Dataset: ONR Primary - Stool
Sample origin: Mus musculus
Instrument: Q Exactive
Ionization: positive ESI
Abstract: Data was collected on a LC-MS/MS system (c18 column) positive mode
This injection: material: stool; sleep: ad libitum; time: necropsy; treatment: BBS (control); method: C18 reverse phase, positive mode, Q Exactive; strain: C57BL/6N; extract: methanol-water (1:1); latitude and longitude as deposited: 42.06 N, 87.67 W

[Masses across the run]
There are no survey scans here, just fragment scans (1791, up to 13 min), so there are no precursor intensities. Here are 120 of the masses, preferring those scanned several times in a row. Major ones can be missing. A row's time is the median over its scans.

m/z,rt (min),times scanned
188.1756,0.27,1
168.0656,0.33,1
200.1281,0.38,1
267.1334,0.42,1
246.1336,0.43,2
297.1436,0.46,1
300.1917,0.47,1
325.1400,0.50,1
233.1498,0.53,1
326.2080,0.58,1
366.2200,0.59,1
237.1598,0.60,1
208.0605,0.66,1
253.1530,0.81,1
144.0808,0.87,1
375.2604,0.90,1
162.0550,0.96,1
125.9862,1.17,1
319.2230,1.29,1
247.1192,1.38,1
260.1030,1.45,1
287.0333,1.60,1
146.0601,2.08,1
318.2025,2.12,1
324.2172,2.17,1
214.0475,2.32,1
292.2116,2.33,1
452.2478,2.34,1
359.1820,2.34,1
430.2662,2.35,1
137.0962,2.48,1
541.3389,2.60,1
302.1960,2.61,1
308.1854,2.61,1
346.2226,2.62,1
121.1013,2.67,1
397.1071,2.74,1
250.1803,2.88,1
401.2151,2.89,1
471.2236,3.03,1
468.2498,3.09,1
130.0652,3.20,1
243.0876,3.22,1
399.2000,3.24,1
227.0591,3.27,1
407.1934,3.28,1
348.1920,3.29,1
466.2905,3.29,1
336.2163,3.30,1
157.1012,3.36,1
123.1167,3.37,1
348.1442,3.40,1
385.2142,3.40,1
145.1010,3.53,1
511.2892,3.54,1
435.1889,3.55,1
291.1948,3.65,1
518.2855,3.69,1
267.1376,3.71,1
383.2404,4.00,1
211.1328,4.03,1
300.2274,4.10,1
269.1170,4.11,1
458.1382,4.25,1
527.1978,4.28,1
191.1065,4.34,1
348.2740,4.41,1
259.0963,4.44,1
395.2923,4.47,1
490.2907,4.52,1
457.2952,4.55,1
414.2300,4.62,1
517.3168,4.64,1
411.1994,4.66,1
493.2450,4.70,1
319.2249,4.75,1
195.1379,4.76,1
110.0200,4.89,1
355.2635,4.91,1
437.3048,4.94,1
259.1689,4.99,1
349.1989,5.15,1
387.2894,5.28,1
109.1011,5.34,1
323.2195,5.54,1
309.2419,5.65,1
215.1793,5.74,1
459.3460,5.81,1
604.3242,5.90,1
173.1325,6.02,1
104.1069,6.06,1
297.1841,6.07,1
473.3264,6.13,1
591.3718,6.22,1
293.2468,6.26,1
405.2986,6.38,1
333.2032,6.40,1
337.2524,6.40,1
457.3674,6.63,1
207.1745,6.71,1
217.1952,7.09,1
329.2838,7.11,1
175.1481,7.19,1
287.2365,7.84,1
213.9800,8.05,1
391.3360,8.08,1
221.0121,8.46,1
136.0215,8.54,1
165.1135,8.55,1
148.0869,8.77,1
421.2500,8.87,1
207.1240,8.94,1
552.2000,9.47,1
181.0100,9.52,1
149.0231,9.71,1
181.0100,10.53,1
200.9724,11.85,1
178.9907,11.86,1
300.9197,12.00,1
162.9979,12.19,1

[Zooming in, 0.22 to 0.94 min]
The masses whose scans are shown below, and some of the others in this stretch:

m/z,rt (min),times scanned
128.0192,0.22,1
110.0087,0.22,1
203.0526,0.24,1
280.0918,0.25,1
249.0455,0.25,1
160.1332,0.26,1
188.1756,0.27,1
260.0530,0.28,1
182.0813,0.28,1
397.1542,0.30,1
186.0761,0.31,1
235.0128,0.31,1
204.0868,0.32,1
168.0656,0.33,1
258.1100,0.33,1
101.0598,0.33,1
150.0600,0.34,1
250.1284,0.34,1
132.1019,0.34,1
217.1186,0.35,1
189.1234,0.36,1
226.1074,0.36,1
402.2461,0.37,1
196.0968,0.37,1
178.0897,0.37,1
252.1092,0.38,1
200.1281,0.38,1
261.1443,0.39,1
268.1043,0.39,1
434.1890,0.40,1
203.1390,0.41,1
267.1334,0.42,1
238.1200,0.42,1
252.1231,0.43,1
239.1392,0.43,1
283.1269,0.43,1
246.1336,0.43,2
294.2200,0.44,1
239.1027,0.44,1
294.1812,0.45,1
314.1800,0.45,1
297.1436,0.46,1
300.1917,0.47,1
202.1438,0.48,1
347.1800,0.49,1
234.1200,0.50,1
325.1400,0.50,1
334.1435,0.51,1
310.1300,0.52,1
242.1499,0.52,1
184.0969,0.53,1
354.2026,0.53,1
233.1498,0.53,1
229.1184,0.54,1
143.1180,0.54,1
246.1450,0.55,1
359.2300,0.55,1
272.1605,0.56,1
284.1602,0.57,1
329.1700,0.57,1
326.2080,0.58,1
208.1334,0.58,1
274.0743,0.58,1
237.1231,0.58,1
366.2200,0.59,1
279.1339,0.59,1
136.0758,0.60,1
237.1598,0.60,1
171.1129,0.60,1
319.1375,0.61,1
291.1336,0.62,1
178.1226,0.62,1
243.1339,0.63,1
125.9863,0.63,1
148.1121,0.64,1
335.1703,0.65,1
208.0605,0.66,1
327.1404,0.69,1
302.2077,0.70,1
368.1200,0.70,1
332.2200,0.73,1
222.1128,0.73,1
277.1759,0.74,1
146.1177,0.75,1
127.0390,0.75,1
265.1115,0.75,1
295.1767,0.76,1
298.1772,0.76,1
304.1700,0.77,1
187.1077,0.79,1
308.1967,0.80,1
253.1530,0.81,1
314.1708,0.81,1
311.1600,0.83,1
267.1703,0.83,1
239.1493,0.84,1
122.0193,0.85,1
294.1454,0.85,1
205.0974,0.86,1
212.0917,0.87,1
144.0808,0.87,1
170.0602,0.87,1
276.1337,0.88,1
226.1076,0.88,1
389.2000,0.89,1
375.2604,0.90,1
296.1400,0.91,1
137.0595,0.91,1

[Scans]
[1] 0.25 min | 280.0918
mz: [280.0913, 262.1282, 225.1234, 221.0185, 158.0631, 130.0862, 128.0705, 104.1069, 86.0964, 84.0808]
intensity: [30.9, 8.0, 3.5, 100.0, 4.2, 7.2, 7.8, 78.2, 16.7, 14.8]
Glycero-3-phosphocholine, C[N+](C)(C)CCOP(=O)([O-])OCC(O)CO; C8H20NO6P, [M+Na]+. No standard was run. Class: Glycerophospholipids.
Possible structures for C8H20NO6P [M+Na]+ (probability): Glycero-3-phosphocholine, C[N+](C)(C)CCOP(=O)([O-])OCC(O)CO 0.94 | something else 0.06
Peak assignments: m/z 84.0808 C5H10N+ | m/z 86.0964 C5H12N+ | m/z 104.1069 C5H14NO+ choline | m/z 128.0705 C6H10NO2+ | m/z 130.0862 C6H12NO2+ | m/z 221.0185 C5H11NaO6P+ | m/z 280.0913 precursor

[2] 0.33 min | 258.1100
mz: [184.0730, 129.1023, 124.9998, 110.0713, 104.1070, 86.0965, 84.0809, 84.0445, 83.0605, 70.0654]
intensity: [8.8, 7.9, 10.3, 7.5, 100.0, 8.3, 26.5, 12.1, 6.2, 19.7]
Elutes with scan 1, and the two masses fit one molecule, C8H20NO6P, as [M+Na]+ there and [M+H]+ here. That would make the ion C8H21NO6P+.
Peak assignments: m/z 70.0654 C4H8N+ | m/z 84.0445 C4H6NO+ | m/z 84.0809 C5H10N+ | m/z 86.0965 C5H12N+ | m/z 104.1070 C5H14NO+ | m/z 124.9998 C2H6O4P+ | m/z 184.0730 C5H15NO4P+

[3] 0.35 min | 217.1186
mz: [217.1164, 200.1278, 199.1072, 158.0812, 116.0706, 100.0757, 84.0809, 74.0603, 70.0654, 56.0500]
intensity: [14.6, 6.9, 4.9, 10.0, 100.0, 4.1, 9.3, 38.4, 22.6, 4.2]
C9H17N2O4+; most likely C9H16N2O4 as [M+H]+. No structure assigned. Class: Carboxylic acids and derivatives.
Possible structures for C9H16N2O4 [M+H]+ (probability): H-thr-pro-oh, CC(O)C(N)C(=O)N1CCCC1C(=O)O 0.47 | something else 0.53
Peak assignments: m/z 56.0500 C3H6N+ | m/z 70.0654 C4H8N+ | m/z 74.0603 C3H8NO+ | m/z 84.0809 C5H10N+ | m/z 100.0757 C5H10NO+ | m/z 116.0706 C5H10NO2+ | m/z 158.0812 C7H12NO3+ | m/z 199.1072 C9H15N2O3+ | m/z 217.1164 precursor

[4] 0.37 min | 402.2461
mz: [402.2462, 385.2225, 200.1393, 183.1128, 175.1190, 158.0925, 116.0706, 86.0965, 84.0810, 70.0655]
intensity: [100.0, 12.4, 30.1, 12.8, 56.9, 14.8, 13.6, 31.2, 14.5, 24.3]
C16H32N7O5+; most likely C16H31N7O5 as [M+H]+. No structure assigned. Class: Polypeptides.
Possible structures for C16H31N7O5 [M+H]+ (probability): Asn-Leu-Arg, CC(C)CC(NC(=O)C(N)CC(N)=O)C(=O)NC(CCCN=C(N)N)C(=O)O 0.10 | asparagylisoleucylarginine, CCC(C)C(NC(=O)C(N)CC(N)=O)C(=O)NC(CCCN=C(N)N)C(=O)O 0.07 | something else 0.83
Peak assignments: m/z 70.0655 C4H8N+ | m/z 84.0810 C5H10N+ | m/z 86.0965 C5H12N+ | m/z 116.0706 C5H10NO2+ | m/z 158.0925 C6H12N3O2+ | m/z 175.1190 C6H15N4O2+ | m/z 183.1128 C9H15N2O2+ | m/z 200.1393 C9H18N3O2+ | m/z 402.2462 precursor

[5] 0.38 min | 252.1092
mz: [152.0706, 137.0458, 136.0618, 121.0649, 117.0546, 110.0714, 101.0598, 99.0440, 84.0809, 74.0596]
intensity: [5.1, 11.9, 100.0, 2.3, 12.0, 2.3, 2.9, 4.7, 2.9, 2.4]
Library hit: Deoxyadenosine; C10H13N5O3; [M+H]+; c1nc2c(N)ncnc2n1C1CC(O)C(CO)O1. Belongs to Nucleosides, nucleotides, and analogues > Purine nucleosides.
Peak assignments: m/z 99.0440 C5H7O2+ | m/z 117.0546 C5H9O3+ | m/z 136.0618 C5H6N5+ protonated adenine

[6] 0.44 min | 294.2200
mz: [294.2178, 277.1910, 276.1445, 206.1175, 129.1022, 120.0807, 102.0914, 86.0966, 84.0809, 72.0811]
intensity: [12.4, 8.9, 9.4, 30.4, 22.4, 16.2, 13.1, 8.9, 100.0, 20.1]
Fragments with one fitting formula: 120.0807 C8H10N+, 102.0914 C5H12NO+, 86.0966 C5H12N+, 84.0809 C5H10N+, 72.0811 C4H10N+. Often a marker: 120.0807 (phenylalanine immonium), 84.0809 (lysine or pipecolate immonium); isomers are possible. No confident formula. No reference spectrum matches.

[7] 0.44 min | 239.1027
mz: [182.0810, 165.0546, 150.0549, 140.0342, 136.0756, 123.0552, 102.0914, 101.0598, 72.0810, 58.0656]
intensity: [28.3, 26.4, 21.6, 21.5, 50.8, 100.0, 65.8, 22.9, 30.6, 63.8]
C11H15N2O4+; most likely C11H14N2O4 as [M+H]+. No structure assigned.
Peak assignments: m/z 58.0656 C3H8N+ | m/z 72.0810 C4H10N+ | m/z 101.0598 C5H9O2+ | m/z 102.0914 C5H12NO+ | m/z 123.0552 C6H7N2O+ | m/z 136.0756 C8H10NO+ | m/z 140.0342 C6H6NO3+ | m/z 150.0549 C8H8NO2+ | m/z 165.0546 C9H9O3+ | m/z 182.0810 C9H12NO3+

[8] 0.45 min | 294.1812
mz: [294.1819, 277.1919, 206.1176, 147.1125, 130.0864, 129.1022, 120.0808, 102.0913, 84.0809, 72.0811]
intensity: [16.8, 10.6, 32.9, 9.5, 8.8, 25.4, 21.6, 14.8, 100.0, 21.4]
Best ion formula, uncertain: C15H24N3O3+. Class: Carboxylic acids and derivatives.
Peak assignments: m/z 72.0811 C4H10N+ | m/z 84.0809 C5H10N+ | m/z 102.0913 C5H12NO+ | m/z 120.0808 C8H10N+ | m/z 129.1022 C6H13N2O+ | m/z 130.0864 C6H12NO2+ | m/z 147.1125 C6H15N2O2+ | m/z 206.1176 C12H16NO2+ | m/z 294.1819 precursor

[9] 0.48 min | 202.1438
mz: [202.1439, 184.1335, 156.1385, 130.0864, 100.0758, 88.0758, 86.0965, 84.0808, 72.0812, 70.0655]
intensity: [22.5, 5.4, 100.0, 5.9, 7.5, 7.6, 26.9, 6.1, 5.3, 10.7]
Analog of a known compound (CCC=CC(=O)NC(C(=O)O)C(C)C); mass difference +2.0157, +H2. (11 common, 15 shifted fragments) Ion C10H20NO3+, neutral C10H19NO3. The link is tentative.
Peak assignments: m/z 70.0655 C4H8N+ | m/z 72.0812 C4H10N+ | m/z 84.0808 C5H10N+ | m/z 86.0965 C5H12N+ | m/z 100.0758 C5H10NO+ | m/z 156.1385 C9H18NO+ | m/z 184.1335 C10H18NO2+ | m/z 202.1439 precursor

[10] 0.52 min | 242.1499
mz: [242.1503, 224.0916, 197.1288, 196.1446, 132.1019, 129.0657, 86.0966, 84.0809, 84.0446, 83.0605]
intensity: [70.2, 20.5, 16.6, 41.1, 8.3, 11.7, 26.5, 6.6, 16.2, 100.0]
Ion formula C11H20N3O3+; adduct and structure open. Class: Carboxylic acids and derivatives.
Peak assignments: m/z 83.0605 C4H7N2+ | m/z 84.0446 C4H6NO+ | m/z 84.0809 C5H10N+ | m/z 86.0966 C5H12N+ | m/z 129.0657 C5H9N2O2+ | m/z 132.1019 C6H14NO2+ | m/z 196.1446 C10H18N3O+ | m/z 197.1288 C10H17N2O2+ | m/z 242.1503 precursor

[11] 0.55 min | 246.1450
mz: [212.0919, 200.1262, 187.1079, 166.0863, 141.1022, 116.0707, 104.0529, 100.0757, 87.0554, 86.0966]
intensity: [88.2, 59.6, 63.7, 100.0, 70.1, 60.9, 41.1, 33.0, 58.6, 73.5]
C10H20N3O4+; most likely C10H19N3O4 as [M+H]+. No structure assigned. Class: Carboxylic acids and derivatives.
Possible structures for C10H19N3O4 [M+H]+ (probability): Asparaginyl-Isoleucine, CCC(C)C(NC(=O)C(N)CC(N)=O)C(=O)O 0.18 | Asn-Leu, CC(C)CC(NC(=O)C(N)CC(N)=O)C(=O)O 0.04 | something else 0.78
Peak assignments: m/z 86.0966 C5H12N+ | m/z 87.0554 C3H7N2O+ | m/z 100.0757 C5H10NO+ | m/z 116.0707 C5H10NO2+ | m/z 141.1022 C7H13N2O+ | m/z 166.0863 C9H12NO2+ | m/z 187.1079 C8H15N2O3+

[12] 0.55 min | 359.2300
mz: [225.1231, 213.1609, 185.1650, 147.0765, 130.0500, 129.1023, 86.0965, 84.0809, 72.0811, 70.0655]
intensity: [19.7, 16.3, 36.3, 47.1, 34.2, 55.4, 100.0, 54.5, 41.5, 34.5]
C16H31N4O5+; most likely C16H30N4O5 as [M+H]+. No structure assigned. Class: Polypeptides.
Peak assignments: m/z 70.0655 C4H8N+ | m/z 72.0811 C4H10N+ | m/z 84.0809 C5H10N+ | m/z 86.0965 C5H12N+ | m/z 129.1023 C6H13N2O+ | m/z 130.0500 C5H8NO3+ | m/z 147.0765 C5H11N2O3+ | m/z 185.1650 C10H21N2O+ | m/z 225.1231 C11H17N2O3+

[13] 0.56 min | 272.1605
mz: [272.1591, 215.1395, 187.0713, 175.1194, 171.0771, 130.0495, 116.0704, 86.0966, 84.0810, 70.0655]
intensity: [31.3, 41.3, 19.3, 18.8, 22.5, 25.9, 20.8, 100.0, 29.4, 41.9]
Best ion formula, uncertain: C12H22N3O4+.
Peak assignments: m/z 70.0655 C4H8N+ | m/z 84.0810 C5H10N+ | m/z 86.0966 C5H12N+ | m/z 116.0704 C5H10NO2+ | m/z 130.0495 C5H8NO3+ | m/z 171.0771 C7H11N2O3+ | m/z 187.0713 C7H11N2O4+ | m/z 215.1395 C10H19N2O3+ | m/z 272.1591 precursor

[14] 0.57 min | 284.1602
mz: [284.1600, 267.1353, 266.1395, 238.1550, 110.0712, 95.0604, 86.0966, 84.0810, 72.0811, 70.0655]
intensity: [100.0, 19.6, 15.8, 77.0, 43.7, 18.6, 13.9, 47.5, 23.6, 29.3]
Ion formula C13H22N3O4+; adduct and structure open.
Peak assignments: m/z 70.0655 C4H8N+ | m/z 72.0811 C4H10N+ | m/z 84.0810 C5H10N+ | m/z 86.0966 C5H12N+ | m/z 95.0604 C5H7N2+ | m/z 110.0712 C5H8N3+ | m/z 238.1550 C12H20N3O2+ | m/z 284.1600 precursor

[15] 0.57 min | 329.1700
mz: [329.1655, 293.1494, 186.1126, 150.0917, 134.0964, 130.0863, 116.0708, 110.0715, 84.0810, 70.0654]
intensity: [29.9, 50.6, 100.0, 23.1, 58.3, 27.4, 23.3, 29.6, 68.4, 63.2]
C15H25N2O6+; most likely C15H24N2O6 as [M+H]+. No structure assigned. Class: Carboxylic acids and derivatives.
Peak assignments: m/z 70.0654 C4H8N+ | m/z 84.0810 C5H10N+ | m/z 116.0708 C5H10NO2+ | m/z 130.0863 C6H12NO2+ | m/z 134.0964 C9H12N+ | m/z 150.0917 C9H12NO+ | m/z 186.1126 C9H16NO3+ | m/z 293.1494 C15H21N2O4+

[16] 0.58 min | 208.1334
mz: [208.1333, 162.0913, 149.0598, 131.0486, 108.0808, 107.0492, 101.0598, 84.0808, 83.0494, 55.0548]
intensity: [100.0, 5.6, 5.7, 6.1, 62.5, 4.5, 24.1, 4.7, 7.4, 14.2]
Ion formula C12H18NO2+; adduct and structure open.
Peak assignments: m/z 55.0548 C4H7+ | m/z 83.0494 C5H7O+ | m/z 84.0808 C5H10N+ | m/z 101.0598 C5H9O2+ | m/z 107.0492 C7H7O+ | m/z 108.0808 C7H10N+ | m/z 131.0486 C9H7O+ | m/z 149.0598 C9H9O2+ | m/z 162.0913 C10H12NO+ | m/z 208.1333 precursor

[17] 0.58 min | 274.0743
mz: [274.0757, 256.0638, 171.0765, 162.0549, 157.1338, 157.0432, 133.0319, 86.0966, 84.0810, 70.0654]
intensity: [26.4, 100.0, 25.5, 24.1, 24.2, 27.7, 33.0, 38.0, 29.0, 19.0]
C11H16NO5S+; most likely C11H15NO5S as [M+H]+. No structure assigned. Class: Carboxylic acids and derivatives.
Possible structures for C11H15NO5S [M+H]+ (probability): CSCCC(NC(=O)c1ccc(CO)o1)C(=O)O (in silico) 0.16 | something else 0.84
Peak assignments: m/z 70.0654 C4H8N+ | m/z 84.0810 C5H10N+ | m/z 86.0966 C5H12N+ | m/z 133.0319 C5H9O2S+ | m/z 162.0549 C9H8NO2+ | m/z 256.0638 C11H14NO4S+ | m/z 274.0757 precursor

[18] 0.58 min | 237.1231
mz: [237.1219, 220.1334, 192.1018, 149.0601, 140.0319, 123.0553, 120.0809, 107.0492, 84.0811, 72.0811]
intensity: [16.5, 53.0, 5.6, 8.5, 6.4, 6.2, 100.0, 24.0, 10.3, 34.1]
C12H17N2O3+; most likely C12H16N2O3 as [M+H]+. No structure assigned.
Peak assignments: m/z 72.0811 C4H10N+ | m/z 84.0811 C5H10N+ | m/z 107.0492 C7H7O+ | m/z 120.0809 C8H10N+ | m/z 123.0553 C6H7N2O+ | m/z 149.0601 C9H9O2+ | m/z 192.1018 C11H14NO2+ | m/z 237.1219 precursor

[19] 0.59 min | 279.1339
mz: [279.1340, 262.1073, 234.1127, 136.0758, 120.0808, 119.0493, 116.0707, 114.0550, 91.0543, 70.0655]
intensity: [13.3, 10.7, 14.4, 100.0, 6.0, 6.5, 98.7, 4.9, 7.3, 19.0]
Putatively tyrosyl-proline (C14H18N2O4, [M+H]+): NC(Cc1ccc(O)cc1)C(=O)N1CCCC1C(=O)O. Class: Organic acids and derivatives / Carboxylic acids and derivatives.
Peak assignments: m/z 70.0655 C4H8N+ pyrrolinium (proline/pyrrolidine immonium) | m/z 91.0543 C7H7+ benzyl/tropylium | m/z 114.0550 C5H8NO2+ | m/z 116.0707 C5H10NO2+ | m/z 119.0493 C8H7O+ | m/z 120.0808 C8H10N+ phenylalanine immonium | m/z 136.0758 C8H10NO+ tyrosine immonium | m/z 234.1127 C13H16NO3+ | m/z 262.1073 C14H16NO4+ | m/z 279.1340 precursor

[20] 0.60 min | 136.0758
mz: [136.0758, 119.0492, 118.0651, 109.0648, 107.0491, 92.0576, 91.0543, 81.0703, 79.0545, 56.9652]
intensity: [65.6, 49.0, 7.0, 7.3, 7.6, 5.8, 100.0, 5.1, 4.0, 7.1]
Ion formula C8H10NO+; adduct and structure open. Class: Phenols.
Peak assignments: m/z 79.0545 C6H7+ | m/z 81.0703 C6H9+ | m/z 91.0543 C7H7+ | m/z 107.0491 C7H7O+ | m/z 109.0648 C7H9O+ | m/z 118.0651 C8H8N+ | m/z 119.0492 C8H7O+ | m/z 136.0758 precursor

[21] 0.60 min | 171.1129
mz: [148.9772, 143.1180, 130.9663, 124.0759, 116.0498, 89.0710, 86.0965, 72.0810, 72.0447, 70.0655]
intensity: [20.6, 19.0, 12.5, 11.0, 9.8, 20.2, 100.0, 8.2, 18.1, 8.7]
Ion formula C8H15N2O2+; adduct and structure open.
Peak assignments: m/z 70.0655 C4H8N+ | m/z 72.0447 C3H6NO+ | m/z 72.0810 C4H10N+ | m/z 86.0965 C5H12N+ | m/z 89.0710 C3H9N2O+ | m/z 124.0759 C7H10NO+ | m/z 143.1180 C7H15N2O+

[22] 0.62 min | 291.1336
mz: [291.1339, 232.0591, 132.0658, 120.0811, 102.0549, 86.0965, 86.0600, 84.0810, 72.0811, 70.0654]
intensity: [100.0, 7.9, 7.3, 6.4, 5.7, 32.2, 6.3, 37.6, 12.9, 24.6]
Best ion formula, uncertain: C15H19N2O4+.
Peak assignments: m/z 70.0654 C4H8N+ | m/z 72.0811 C4H10N+ | m/z 84.0810 C5H10N+ | m/z 86.0600 C4H8NO+ | m/z 86.0965 C5H12N+ | m/z 102.0549 C4H8NO2+ | m/z 120.0811 C8H10N+ | m/z 132.0658 C5H10NO3+ | m/z 291.1339 precursor

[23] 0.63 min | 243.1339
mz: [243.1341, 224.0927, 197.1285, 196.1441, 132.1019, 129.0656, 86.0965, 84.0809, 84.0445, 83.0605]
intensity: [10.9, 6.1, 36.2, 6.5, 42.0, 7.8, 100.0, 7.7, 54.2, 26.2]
Ion formula C11H19N2O4+; adduct and structure open. Class: Carboxylic acids and derivatives.
Peak assignments: m/z 83.0605 C4H7N2+ | m/z 84.0445 C4H6NO+ | m/z 84.0809 C5H10N+ | m/z 86.0965 C5H12N+ | m/z 129.0656 C5H9N2O2+ | m/z 132.1019 C6H14NO2+ | m/z 197.1285 C10H17N2O2+ | m/z 243.1341 precursor

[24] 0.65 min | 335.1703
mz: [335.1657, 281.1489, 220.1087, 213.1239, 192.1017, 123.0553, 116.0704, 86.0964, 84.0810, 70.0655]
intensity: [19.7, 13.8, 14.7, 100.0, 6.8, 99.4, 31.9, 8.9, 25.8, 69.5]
C16H23N4O4+; most likely C16H22N4O4 as [M+H]+. No structure assigned. Class: Carboxylic acids and derivatives.
Possible structures for C16H22N4O4 [M+H]+ (probability): O=C(O)C1CCCN1C(=O)C1CCCN1C(=O)CCc1cnc[nH]1 (in silico) 0.22 | something else 0.78
Peak assignments: m/z 70.0655 C4H8N+ | m/z 84.0810 C5H10N+ | m/z 86.0964 C5H12N+ | m/z 116.0704 C5H10NO2+ | m/z 123.0553 C6H7N2O+ | m/z 192.1017 C11H14NO2+ | m/z 213.1239 C10H17N2O3+ | m/z 220.1087 C11H14N3O2+ | m/z 281.1489 C14H21N2O4+

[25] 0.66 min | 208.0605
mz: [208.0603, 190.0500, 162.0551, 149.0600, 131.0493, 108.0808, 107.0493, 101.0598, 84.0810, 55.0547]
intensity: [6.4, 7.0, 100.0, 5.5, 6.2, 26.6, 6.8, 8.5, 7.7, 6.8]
C10H10NO4+; most likely C10H9NO4 as [M+H]+. No structure assigned.
Peak assignments: m/z 55.0547 C4H7+ | m/z 107.0493 C7H7O+ | m/z 108.0808 C7H10N+ | m/z 131.0493 C9H7O+ | m/z 149.0600 C9H9O2+ | m/z 162.0551 C9H8NO2+ | m/z 190.0500 C10H8NO3+ | m/z 208.0603 precursor

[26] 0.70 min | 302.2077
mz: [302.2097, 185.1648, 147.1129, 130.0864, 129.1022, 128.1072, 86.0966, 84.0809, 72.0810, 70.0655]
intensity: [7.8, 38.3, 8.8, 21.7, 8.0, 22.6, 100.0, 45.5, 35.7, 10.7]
C14H28N3O4+; most likely C14H27N3O4 as [M+H]+. No structure assigned.
Peak assignments: m/z 70.0655 C4H8N+ | m/z 72.0810 C4H10N+ | m/z 84.0809 C5H10N+ | m/z 86.0966 C5H12N+ | m/z 128.1072 C7H14NO+ | m/z 129.1022 C6H13N2O+ | m/z 130.0864 C6H12NO2+ | m/z 147.1129 C6H15N2O2+ | m/z 185.1648 C10H21N2O+ | m/z 302.2097 precursor

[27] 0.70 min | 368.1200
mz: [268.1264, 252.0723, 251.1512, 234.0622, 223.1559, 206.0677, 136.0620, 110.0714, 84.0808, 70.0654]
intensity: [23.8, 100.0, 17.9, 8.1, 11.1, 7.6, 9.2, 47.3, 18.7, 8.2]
C14H18N5O7+; most likely C14H17N5O7 as [M+H]+. No structure assigned. Class: Purine nucleosides.
Possible structures for C14H17N5O7 [M+H]+ (probability): O=C(O)CC(Nc1ncnc2c1ncn2C1CC(O)C(CO)O1)C(=O)O (in silico) 0.20 | something else 0.80
Peak assignments: m/z 70.0654 C4H8N+ | m/z 84.0808 C5H10N+ | m/z 110.0714 C5H8N3+ | m/z 136.0620 C5H6N5+ | m/z 206.0677 C8H8N5O2+ | m/z 234.0622 C9H8N5O3+ | m/z 252.0723 C9H10N5O4+

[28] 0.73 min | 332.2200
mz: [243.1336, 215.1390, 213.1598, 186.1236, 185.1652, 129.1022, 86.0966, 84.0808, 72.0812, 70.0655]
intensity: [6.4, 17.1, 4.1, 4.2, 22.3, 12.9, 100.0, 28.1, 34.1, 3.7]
C15H30N3O5+; most likely C15H29N3O5 as [M+H]+. No structure assigned.
Possible structures for C15H29N3O5 [M+H]+ (probability): Leu-Val-Thr, CC(C)CC(N)C(=O)NC(C(=O)NC(C(=O)O)C(C)O)C(C)C 0.08 | Ile-Val-Thr, CCC(C)C(N)C(=O)NC(C(=O)NC(C(=O)O)C(C)O)C(C)C 0.03 | something else 0.89
Peak assignments: m/z 72.0812 C4H10N+ | m/z 84.0808 C5H10N+ | m/z 86.0966 C5H12N+ | m/z 129.1022 C6H13N2O+ | m/z 185.1652 C10H21N2O+ | m/z 186.1236 C8H16N3O2+ | m/z 213.1598 C11H21N2O2+ | m/z 215.1390 C10H19N2O3+ | m/z 243.1336 C11H19N2O4+

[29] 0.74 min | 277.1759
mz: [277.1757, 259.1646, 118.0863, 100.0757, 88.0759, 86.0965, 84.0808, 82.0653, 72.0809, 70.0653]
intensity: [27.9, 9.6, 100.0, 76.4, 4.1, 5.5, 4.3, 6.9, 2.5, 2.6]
C12H25N2O5+; most likely C12H24N2O5 as [M+H]+. No structure assigned. Class: Carboxylic acids and derivatives.
Peak assignments: m/z 82.0653 C5H8N+ | m/z 84.0808 C5H10N+ | m/z 86.0965 C5H12N+ | m/z 88.0759 C4H10NO+ | m/z 100.0757 C5H10NO+ | m/z 118.0863 C5H12NO2+ | m/z 259.1646 C12H23N2O4+ | m/z 277.1757 precursor

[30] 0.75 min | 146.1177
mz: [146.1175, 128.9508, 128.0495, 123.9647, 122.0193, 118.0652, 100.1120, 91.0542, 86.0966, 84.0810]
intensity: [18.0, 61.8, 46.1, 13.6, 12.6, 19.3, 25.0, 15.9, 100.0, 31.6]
Ion formula C7H16NO2+; adduct and structure open.

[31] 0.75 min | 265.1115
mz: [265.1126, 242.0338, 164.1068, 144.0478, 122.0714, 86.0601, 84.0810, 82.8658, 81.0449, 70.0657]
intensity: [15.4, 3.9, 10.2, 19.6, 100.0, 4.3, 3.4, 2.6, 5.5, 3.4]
Ion formula C12H17N4OS+; adduct and structure open. Class: Diazines.
Peak assignments: m/z 81.0449 C4H5N2+ | m/z 86.0601 C4H8NO+ | m/z 122.0714 C6H8N3+ | m/z 144.0478 C6H10NOS+ | m/z 164.1068 C10H14NO+ | m/z 265.1126 precursor

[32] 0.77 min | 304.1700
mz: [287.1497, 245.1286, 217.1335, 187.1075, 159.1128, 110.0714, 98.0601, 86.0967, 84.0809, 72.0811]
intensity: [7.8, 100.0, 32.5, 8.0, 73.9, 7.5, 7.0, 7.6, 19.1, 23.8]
Fragments with one fitting formula: 159.1128 C7H15N2O2+, 110.0714 C5H8N3+, 98.0601 C5H8NO+, 86.0967 C5H12N+, 84.0809 C5H10N+, 72.0811 C4H10N+. Often a marker: 84.0809 (lysine or pipecolate immonium); isomers are possible. No confident formula. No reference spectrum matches.

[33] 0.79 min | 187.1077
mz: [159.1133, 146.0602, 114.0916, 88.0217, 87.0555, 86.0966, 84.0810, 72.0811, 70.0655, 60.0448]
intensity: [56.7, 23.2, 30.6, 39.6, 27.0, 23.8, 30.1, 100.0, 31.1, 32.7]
Ion formula C8H15N2O3+; adduct and structure open.
Possible structures for C8H14N2O3 [M+H]+ (probability): 3-(hydroxymethyl)-6-propan-2-ylpiperazine-2,5-dione, CC(C)C1NC(=O)C(CO)NC1=O 0.21 | something else 0.79
Peak assignments: m/z 60.0448 C2H6NO+ | m/z 70.0655 C4H8N+ | m/z 72.0811 C4H10N+ | m/z 84.0810 C5H10N+ | m/z 86.0966 C5H12N+ | m/z 87.0555 C3H7N2O+ | m/z 114.0916 C6H12NO+ | m/z 159.1133 C7H15N2O2+

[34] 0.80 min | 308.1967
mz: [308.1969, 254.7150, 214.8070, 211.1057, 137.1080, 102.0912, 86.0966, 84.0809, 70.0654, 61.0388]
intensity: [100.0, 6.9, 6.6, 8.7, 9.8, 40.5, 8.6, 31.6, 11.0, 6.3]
Best ion formula, uncertain: C16H26N3O3+.
Peak assignments: m/z 70.0654 C4H8N+ | m/z 84.0809 C5H10N+ | m/z 86.0966 C5H12N+ | m/z 102.0912 C5H12NO+ | m/z 137.1080 C8H13N2+ | m/z 308.1969 precursor

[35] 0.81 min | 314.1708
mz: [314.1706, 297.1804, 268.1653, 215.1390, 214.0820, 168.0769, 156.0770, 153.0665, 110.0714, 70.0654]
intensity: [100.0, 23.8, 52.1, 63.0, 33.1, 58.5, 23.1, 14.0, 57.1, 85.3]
C14H24N3O5+; most likely C14H23N3O5 as [M+H]+. No structure assigned. Class: Carboxylic acids and derivatives.
Peak assignments: m/z 70.0654 C4H8N+ | m/z 110.0714 C5H8N3+ | m/z 153.0665 C7H9N2O2+ | m/z 156.0770 C6H10N3O2+ | m/z 168.0769 C7H10N3O2+ | m/z 214.0820 C8H12N3O4+ | m/z 215.1390 C10H19N2O3+ | m/z 268.1653 C13H22N3O3+ | m/z 314.1706 precursor

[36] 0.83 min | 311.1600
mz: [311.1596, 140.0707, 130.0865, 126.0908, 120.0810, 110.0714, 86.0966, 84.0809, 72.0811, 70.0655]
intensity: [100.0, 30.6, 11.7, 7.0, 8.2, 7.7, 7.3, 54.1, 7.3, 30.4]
Best ion formula, uncertain: C15H23N2O5+.
Peak assignments: m/z 70.0655 C4H8N+ | m/z 72.0811 C4H10N+ | m/z 84.0809 C5H10N+ | m/z 86.0966 C5H12N+ | m/z 120.0810 C8H10N+ | m/z 126.0908 C7H12NO+ | m/z 130.0865 C6H12NO2+ | m/z 140.0707 C7H10NO2+ | m/z 311.1596 precursor

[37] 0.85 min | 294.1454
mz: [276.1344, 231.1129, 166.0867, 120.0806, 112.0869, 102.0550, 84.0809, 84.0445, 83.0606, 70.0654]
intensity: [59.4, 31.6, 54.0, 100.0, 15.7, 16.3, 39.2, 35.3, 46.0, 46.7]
[M+H]+ of C14H19N3O4; a weak lead is Gln-Phe, NC(=O)CCC(N)C(=O)NC(Cc1ccccc1)C(=O)O or something close to it. Class: Carboxylic acids and derivatives.
Peak assignments: m/z 70.0654 C4H8N+ | m/z 83.0606 C4H7N2+ | m/z 84.0445 C4H6NO+ | m/z 84.0809 C5H10N+ | m/z 102.0550 C4H8NO2+ | m/z 112.0869 C5H10N3+ | m/z 120.0806 C8H10N+ | m/z 166.0867 C9H12NO2+ | m/z 231.1129 C13H15N2O2+ | m/z 276.1344 C14H18N3O3+

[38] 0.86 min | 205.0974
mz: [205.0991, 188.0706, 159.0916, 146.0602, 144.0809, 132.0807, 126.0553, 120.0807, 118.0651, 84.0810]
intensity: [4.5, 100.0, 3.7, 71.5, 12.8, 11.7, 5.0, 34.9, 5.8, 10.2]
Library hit: Tryptophan; C11H12N2O2; [M+H]+; NC(Cc1c[nH]c2ccccc12)C(=O)O. Ambiguous: O=C(O)CNCc1c[nH]c2ccccc12 fits too. Compound class: Indoles and derivatives.
Peak assignments: m/z 118.0651 C8H8N+ | m/z 132.0807 C9H10N+ | m/z 144.0809 C10H10N+ | m/z 146.0602 C9H8NO+ | m/z 159.0916 C10H11N2+ | m/z 188.0706 C11H10NO2+ | m/z 205.0991 precursor

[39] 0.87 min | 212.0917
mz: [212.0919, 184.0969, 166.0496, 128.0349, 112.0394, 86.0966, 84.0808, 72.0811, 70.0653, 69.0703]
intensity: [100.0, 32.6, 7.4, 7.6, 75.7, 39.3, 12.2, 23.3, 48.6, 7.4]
Ion formula C10H14NO4+; adduct and structure open.
Peak assignments: m/z 69.0703 C5H9+ | m/z 70.0653 C4H8N+ | m/z 72.0811 C4H10N+ | m/z 84.0808 C5H10N+ | m/z 112.0394 C5H6NO2+ | m/z 128.0349 C5H6NO3+ | m/z 166.0496 C8H8NO3+ | m/z 184.0969 C9H14NO3+ | m/z 212.0919 precursor

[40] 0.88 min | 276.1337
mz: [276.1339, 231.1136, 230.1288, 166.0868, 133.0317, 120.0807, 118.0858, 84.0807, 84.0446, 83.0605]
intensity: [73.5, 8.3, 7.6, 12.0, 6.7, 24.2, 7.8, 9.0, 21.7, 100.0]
Ion formula C14H18N3O3+; adduct and structure open. Class: Carboxylic acids and derivatives.
Peak assignments: m/z 83.0605 C4H7N2+ | m/z 84.0446 C4H6NO+ | m/z 84.0807 C5H10N+ | m/z 118.0858 C5H12NO2+ | m/z 120.0807 C8H10N+ | m/z 166.0868 C9H12NO2+ | m/z 230.1288 C13H16N3O+ | m/z 231.1136 C13H15N2O2+ | m/z 276.1339 precursor

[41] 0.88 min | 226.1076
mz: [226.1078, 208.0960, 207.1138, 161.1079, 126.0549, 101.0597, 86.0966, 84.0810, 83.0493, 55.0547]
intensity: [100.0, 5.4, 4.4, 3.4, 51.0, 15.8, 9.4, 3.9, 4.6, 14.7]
C11H16NO4+; most likely C11H15NO4 as [M+H]+. No structure assigned.
Possible structures for C11H15NO4 [M+H]+ (probability): 5-(3-hydroxy-2-methyl-4-oxo-1-pyridinyl)pentanoic acid, Cc1c(O)c(=O)ccn1CCCCC(=O)O 0.17 | Cc1cc(O)cc(=O)n1CCCCC(=O)O (in silico) 0.06 | something else 0.77
Peak assignments: m/z 55.0547 C4H7+ | m/z 83.0493 C5H7O+ | m/z 84.0810 C5H10N+ | m/z 86.0966 C5H12N+ | m/z 101.0597 C5H9O2+ | m/z 126.0549 C6H8NO2+ | m/z 208.0960 C11H14NO3+ | m/z 226.1078 precursor

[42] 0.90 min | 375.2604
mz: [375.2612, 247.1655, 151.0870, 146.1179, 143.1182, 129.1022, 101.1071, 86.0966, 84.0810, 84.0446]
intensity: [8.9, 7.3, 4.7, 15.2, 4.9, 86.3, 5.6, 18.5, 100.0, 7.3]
C17H35N4O5+; most likely C17H34N4O5 as [M+H]+. No structure assigned. Class: Polypeptides.
Peak assignments: m/z 84.0446 C4H6NO+ | m/z 84.0810 C5H10N+ | m/z 86.0966 C5H12N+ | m/z 101.1071 C5H13N2+ | m/z 129.1022 C6H13N2O+ | m/z 143.1182 C7H15N2O+ | m/z 146.1179 C7H16NO2+ | m/z 151.0870 C8H11N2O+ | m/z 247.1655 C11H23N2O4+ | m/z 375.2612 precursor

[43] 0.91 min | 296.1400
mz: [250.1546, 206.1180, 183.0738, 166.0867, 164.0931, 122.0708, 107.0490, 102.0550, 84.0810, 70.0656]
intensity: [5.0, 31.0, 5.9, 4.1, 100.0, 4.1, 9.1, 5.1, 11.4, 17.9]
Fragments with one fitting formula: 164.0931 C7H10N5+, 107.0490 C7H7O+, 102.0550 C4H8NO2+, 84.0810 C5H10N+, 70.0656 C4H8N+. Often a marker: 70.0656 (proline immonium); isomers are possible. No confident formula. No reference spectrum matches.

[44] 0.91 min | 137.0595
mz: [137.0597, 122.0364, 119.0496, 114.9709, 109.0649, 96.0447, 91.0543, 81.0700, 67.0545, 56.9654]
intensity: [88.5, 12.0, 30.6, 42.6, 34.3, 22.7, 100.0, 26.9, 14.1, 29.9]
Ion formula C8H9O2+; adduct and structure open.
Possible structures for C8H8O2 [M+H]+ (probability): Phenylacetic acid, O=C(O)Cc1ccccc1 0.13 | 5-[(E)-but-2-enylidene]furan-2-one, CC=CC=C1C=CC(=O)O1 0.03 | something else 0.84
Peak assignments: m/z 67.0545 C5H7+ | m/z 81.0700 C6H9+ | m/z 91.0543 C7H7+ | m/z 109.0649 C7H9O+ | m/z 119.0496 C8H7O+ | m/z 122.0364 C7H6O2+• | m/z 137.0597 precursor

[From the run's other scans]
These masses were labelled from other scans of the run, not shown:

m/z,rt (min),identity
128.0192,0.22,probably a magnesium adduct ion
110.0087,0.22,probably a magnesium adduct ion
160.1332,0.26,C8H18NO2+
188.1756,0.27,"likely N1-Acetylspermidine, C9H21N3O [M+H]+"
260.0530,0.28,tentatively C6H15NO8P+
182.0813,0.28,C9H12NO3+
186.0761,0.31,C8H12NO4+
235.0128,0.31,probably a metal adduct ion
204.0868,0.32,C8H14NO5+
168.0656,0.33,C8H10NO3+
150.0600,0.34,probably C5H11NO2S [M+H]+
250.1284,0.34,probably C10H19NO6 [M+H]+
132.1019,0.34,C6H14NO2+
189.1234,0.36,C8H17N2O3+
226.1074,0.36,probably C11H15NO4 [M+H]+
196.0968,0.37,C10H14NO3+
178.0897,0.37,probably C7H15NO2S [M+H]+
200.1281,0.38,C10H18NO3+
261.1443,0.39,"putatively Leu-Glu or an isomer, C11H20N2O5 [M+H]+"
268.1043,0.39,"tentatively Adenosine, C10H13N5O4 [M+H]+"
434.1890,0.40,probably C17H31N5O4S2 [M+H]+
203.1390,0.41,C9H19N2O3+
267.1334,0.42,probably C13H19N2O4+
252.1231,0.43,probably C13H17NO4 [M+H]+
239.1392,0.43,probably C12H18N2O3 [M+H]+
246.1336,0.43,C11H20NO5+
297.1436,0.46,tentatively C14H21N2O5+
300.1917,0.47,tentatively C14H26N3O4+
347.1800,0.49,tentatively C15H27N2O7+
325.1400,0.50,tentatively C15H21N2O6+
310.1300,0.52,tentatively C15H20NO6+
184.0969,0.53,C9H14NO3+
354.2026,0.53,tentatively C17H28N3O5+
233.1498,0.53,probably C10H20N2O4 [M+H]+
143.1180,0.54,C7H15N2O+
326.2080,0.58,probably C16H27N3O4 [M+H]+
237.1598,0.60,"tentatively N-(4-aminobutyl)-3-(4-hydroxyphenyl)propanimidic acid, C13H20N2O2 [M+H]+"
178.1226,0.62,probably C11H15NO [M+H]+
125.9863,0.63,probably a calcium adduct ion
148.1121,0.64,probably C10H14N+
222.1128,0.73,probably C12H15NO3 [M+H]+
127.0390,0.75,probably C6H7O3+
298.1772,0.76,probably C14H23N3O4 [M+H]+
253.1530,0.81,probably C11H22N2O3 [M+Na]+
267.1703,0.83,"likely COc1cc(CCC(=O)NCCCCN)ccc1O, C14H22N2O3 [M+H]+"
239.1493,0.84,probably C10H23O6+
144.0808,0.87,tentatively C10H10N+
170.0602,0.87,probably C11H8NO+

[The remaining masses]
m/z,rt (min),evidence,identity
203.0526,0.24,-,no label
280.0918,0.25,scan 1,"Glycero-3-phosphocholine, C8H20NO6P [M+Na]+"
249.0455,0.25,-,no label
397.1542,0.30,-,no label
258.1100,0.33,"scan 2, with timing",probably [M+H]+ of the molecule that gives 280.0918 (Glycero-3-phosphocholine)
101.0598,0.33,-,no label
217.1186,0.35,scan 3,probably C9H16N2O4 [M+H]+
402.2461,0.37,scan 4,probably C16H31N7O5 [M+H]+
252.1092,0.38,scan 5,"putatively Deoxyadenosine, C10H13N5O3 [M+H]+"
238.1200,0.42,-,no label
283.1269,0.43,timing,probably [M+Na]+ of the molecule that gives 261.1443 (putatively Leu-Glu or an isomer)
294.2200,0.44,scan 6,no label
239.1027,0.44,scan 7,probably C11H14N2O4 [M+H]+
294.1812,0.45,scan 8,tentatively C15H24N3O3+
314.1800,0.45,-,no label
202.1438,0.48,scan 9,C10H20NO3+
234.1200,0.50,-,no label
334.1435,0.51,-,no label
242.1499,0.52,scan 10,C11H20N3O3+
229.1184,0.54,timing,probably [M+H-NH3]+ of the molecule that gives 246.1450 (C10H19N3O4)
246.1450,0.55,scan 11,probably C10H19N3O4 [M+H]+
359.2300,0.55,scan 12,probably C16H30N4O5 [M+H]+
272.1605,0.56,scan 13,tentatively C12H22N3O4+
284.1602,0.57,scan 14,C13H22N3O4+
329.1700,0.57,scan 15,probably C15H24N2O6 [M+H]+
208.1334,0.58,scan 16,C12H18NO2+
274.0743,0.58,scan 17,probably C11H15NO5S [M+H]+
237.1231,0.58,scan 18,probably C12H16N2O3 [M+H]+
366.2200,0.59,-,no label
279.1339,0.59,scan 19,"putatively tyrosyl-proline, C14H18N2O4 [M+H]+"
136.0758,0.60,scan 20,C8H10NO+
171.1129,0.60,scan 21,C8H15N2O2+
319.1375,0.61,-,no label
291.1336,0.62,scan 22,tentatively C15H19N2O4+
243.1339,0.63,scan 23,C11H19N2O4+
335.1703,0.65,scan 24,probably C16H22N4O4 [M+H]+
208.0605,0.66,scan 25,probably C10H9NO4 [M+H]+
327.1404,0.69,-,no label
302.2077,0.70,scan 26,probably C14H27N3O4 [M+H]+
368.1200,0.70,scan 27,probably C14H17N5O7 [M+H]+
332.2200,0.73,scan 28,probably C15H29N3O5 [M+H]+
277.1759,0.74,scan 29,probably C12H24N2O5 [M+H]+
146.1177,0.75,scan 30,probably C7H16NO2+
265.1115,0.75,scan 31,C12H17N4OS+
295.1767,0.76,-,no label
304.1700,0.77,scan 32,no label
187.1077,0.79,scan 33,C8H15N2O3+
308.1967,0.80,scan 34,tentatively C16H26N3O3+
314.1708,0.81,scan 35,probably C14H23N3O5 [M+H]+
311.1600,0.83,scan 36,tentatively C15H23N2O5+
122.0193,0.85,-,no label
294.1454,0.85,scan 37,"tentatively Gln-Phe or an isomer, C14H19N3O4 [M+H]+"
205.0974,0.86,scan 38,"putatively Tryptophan or an isomer, C11H12N2O2 [M+H]+"
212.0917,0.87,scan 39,C10H14NO4+
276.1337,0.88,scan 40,C14H18N3O3+
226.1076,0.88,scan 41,probably C11H15NO4 [M+H]+
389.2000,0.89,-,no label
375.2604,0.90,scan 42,probably C17H34N4O5 [M+H]+
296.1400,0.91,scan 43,no label
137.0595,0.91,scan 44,C8H9O2+

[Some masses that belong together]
- At 0.25 min, 2 masses probably come from one molecule, Glycero-3-phosphocholine (C8H20NO6P): 280.0918 [M+Na]+ and 258.1100 [M+H]+.
- At 0.39 min, 2 masses probably come from one molecule, putatively Leu-Glu or an isomer (C11H20N2O5): 261.1443 [M+H]+ and 283.1269 [M+Na]+.
- At 0.55 min, 2 masses probably come from one molecule, C10H19N3O4: 246.1450 [M+H]+ and 229.1184 [M+H-NH3]+.